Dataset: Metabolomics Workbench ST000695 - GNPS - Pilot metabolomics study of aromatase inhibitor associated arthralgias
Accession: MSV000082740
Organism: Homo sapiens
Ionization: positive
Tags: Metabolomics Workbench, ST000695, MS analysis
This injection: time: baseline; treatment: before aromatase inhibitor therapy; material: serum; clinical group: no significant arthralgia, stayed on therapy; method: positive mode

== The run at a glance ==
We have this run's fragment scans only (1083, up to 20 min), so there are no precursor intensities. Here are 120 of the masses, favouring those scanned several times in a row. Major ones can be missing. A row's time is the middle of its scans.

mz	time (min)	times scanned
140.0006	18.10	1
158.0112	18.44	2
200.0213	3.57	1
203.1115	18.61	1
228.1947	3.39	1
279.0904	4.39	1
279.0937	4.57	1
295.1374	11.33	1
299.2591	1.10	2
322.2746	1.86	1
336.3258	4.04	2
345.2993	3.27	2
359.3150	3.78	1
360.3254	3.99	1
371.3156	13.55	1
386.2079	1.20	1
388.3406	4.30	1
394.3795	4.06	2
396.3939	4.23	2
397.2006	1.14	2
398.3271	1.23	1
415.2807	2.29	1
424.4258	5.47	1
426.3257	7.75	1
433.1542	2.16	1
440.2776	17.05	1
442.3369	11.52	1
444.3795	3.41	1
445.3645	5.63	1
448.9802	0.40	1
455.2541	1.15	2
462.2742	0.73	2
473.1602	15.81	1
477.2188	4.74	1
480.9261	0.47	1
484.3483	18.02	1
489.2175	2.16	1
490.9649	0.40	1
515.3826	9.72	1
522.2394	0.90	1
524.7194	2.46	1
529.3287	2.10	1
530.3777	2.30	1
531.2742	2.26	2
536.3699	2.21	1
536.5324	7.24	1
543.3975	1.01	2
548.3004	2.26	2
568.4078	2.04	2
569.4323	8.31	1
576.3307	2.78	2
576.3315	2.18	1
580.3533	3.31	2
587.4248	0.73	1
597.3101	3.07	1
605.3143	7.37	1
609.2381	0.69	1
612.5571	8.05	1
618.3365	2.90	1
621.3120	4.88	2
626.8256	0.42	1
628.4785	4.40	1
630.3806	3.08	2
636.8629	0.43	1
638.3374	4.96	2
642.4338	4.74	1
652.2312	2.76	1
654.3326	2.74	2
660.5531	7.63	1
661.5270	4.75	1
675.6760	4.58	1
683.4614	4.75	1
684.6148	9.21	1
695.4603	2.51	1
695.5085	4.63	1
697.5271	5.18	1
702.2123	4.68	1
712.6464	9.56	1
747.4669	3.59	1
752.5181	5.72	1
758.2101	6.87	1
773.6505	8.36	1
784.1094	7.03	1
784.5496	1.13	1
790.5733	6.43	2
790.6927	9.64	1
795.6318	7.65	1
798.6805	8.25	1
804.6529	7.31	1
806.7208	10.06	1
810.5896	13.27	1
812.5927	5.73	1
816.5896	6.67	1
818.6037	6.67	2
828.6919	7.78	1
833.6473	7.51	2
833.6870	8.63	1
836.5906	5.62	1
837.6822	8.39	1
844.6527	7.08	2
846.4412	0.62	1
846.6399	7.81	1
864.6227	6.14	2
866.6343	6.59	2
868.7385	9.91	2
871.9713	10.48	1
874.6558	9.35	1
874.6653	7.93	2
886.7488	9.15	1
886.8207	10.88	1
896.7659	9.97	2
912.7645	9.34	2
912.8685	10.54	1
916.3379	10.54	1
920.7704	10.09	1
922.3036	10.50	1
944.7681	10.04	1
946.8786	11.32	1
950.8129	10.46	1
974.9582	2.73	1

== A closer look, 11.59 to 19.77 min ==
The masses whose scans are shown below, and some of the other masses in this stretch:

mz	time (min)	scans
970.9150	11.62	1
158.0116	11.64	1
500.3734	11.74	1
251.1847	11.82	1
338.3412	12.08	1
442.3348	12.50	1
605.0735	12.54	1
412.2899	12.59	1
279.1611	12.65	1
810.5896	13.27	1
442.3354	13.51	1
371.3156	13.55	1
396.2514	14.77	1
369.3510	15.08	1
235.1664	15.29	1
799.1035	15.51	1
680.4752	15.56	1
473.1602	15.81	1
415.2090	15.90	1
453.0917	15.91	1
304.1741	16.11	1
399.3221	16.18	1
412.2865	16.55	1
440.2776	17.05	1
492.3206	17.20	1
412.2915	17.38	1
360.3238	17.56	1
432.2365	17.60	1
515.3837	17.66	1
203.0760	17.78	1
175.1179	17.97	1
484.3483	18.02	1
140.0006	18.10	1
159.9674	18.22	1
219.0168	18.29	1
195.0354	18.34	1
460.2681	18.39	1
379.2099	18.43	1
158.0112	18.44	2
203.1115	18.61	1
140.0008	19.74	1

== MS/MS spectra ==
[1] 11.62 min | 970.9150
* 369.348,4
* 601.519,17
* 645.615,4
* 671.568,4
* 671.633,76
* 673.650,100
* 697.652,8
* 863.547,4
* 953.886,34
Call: Neutral losses: NH3 to 953.886. Formula: undetermined. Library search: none. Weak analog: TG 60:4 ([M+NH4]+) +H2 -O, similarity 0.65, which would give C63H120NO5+.

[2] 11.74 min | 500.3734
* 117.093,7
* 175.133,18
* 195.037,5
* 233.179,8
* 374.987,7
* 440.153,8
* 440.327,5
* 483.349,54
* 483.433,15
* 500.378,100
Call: Neutral losses: NH3 to 483.349. Low-mass fragments fit 117.093 C6H13O2+. Tentative formulas, best first: C31H50NO4+ 0.43. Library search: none.

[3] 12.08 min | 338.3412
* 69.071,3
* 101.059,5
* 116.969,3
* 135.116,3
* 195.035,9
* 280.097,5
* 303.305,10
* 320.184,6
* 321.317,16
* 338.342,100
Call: The ion is C22H44NO+.
Fragment ions: 69.071: C5H9+; 135.116: C10H15+; 303.305: C22H39+ (loss of H2O + NH3); 321.317: C22H41O+ (loss of NH3); 338.342: precursor

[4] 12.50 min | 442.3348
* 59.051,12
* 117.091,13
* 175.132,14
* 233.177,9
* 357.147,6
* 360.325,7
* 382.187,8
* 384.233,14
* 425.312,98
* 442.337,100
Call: Tentatively PPG (7), CC(O)COC(C)COC(C)COC(C)COC(C)COC(C)COC(C)CO or a related isomer (C21H44O8, [M+NH4]+). Likely class: Organooxygen compounds. A better scan would help confirm this.
Possible structures for C21H44O8 [M+NH4]+ (probability): PPG (7), CC(O)COC(C)COC(C)COC(C)COC(C)COC(C)COC(C)CO: 0.34; CC(O)COCC(C)OCC(C)OCC(C)OCC(C)OCC(C)OCC(C)O: 0.06; OCCCOCCCOCCCOCCCOCCCOCCCOCCCO: 0.05; none of these: 0.55
Fragment ions: 117.091: C6H13O2+; 175.132: C9H19O3+; 233.177: C12H25O4+; 425.312: C21H45O8+ (loss of NH3); 442.337: precursor

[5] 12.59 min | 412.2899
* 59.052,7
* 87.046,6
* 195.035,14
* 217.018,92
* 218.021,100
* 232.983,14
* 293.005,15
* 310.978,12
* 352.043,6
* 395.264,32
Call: Neutral losses: NH3 to 395.264. Low-mass fragments fit 87.046 C4H7O2+. Formula: undetermined. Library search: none.

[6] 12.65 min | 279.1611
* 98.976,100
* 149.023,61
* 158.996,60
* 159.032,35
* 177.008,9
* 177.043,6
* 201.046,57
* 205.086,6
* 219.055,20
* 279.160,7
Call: Probably not a sample metabolite as such: calcium adduct ion, CaC13H28O2Na+.

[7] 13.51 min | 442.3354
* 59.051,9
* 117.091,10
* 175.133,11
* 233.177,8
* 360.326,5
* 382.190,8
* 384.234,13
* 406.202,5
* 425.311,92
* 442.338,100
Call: Neutral losses: NH3 to 425.311. Tentative formulas, best first: C25H48NO3S+ 0.63. The first would be C25H47NO3S as [M+H]+. Assuming C25H48NO3S+: peaks explained: 425.311 C25H45O3S+, 360.326 C24H42NO+, 175.133 C9H19O3+, 117.091 C6H13O2+. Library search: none.

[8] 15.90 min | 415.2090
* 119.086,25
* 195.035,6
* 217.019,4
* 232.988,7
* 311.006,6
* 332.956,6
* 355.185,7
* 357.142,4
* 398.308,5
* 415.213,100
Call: Best ion formula, uncertain: C22H32NaO6+.

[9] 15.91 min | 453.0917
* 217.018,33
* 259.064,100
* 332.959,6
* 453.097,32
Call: Tentative formulas, best first: C18H23NaO10P+ 0.26. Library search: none.

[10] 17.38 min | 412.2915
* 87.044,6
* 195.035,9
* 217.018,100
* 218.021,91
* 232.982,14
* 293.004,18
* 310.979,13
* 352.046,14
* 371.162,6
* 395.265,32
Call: Neutral losses: NH3 to 395.265. Low-mass fragments fit 87.044 C4H7O2+. Formula: undetermined. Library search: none.

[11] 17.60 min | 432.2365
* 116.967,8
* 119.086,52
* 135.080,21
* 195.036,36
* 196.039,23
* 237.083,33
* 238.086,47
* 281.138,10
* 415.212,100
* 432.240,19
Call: Best ion formula, uncertain: C24H34NO6+. This spectrum alone may not be enough to confirm it.
Fragment ions: 119.086: C9H11+; 135.080: C9H11O+; 281.138: C15H21O5+; 415.212: C24H31O6+ (loss of NH3); 432.240: precursor

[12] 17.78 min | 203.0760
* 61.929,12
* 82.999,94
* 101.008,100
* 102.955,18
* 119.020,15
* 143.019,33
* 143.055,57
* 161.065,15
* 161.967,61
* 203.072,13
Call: Neutral losses: C2H2O to 161.065, C2H4O2 to 143.055. Formula: undetermined. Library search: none.

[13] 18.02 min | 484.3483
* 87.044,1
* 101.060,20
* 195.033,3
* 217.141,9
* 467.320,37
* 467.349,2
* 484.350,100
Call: Formula: undetermined. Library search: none.

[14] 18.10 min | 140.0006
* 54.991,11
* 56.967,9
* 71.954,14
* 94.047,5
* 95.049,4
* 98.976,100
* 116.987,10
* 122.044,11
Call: Likely inorganic or metal-containing ion.

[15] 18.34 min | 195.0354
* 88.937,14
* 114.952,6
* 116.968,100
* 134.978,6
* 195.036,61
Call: Likely inorganic or metal-containing ion.

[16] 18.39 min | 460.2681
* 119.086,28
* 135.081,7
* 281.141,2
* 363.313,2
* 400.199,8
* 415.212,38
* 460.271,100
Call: Best ion formula, uncertain: C26H38NO6+.
Fragment ions: 119.086: C9H11+; 135.081: C9H11O+; 281.141: C15H21O5+; 415.212: C24H31O6+ (loss of C2H7N); 460.271: precursor

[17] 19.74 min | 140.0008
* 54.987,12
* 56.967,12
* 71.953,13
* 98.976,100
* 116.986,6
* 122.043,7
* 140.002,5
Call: Likely inorganic or metal-containing ion.

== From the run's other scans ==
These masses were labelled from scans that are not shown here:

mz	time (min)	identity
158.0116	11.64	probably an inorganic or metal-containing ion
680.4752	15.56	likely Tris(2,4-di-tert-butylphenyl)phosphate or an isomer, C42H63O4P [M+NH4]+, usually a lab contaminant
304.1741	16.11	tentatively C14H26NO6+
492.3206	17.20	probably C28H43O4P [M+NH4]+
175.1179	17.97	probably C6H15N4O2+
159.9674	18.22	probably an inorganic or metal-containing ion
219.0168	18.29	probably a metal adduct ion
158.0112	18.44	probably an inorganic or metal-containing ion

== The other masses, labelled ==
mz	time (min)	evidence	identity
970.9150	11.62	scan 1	not assigned
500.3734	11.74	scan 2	not assigned
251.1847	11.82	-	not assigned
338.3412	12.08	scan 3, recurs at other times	C22H44NO+ (perhaps background, or a peak's tail)
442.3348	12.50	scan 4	tentatively PPG (7) or an isomer, C21H44O8 [M+NH4]+, usually a lab contaminant
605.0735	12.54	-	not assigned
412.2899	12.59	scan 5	not assigned
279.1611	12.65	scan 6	probably a calcium adduct ion
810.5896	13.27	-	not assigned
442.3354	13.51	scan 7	not assigned
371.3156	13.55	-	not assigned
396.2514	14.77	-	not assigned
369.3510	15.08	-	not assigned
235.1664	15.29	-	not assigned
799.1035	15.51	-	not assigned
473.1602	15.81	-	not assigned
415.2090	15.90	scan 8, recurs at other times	tentatively C22H32NaO6+ (perhaps background, or a peak's tail)
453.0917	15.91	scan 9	not assigned
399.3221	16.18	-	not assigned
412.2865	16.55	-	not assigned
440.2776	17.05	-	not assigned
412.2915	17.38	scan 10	not assigned
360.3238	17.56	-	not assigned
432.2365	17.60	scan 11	tentatively C24H34NO6+
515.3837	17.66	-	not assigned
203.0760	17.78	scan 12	not assigned
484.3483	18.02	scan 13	not assigned
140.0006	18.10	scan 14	probably an inorganic or metal-containing ion
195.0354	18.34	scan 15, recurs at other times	probably an inorganic or metal-containing ion (perhaps background, or a peak's tail)
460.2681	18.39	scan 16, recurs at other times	tentatively C26H38NO6+ (perhaps background, or a peak's tail)
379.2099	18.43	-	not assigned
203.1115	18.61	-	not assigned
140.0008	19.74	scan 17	probably an inorganic or metal-containing ion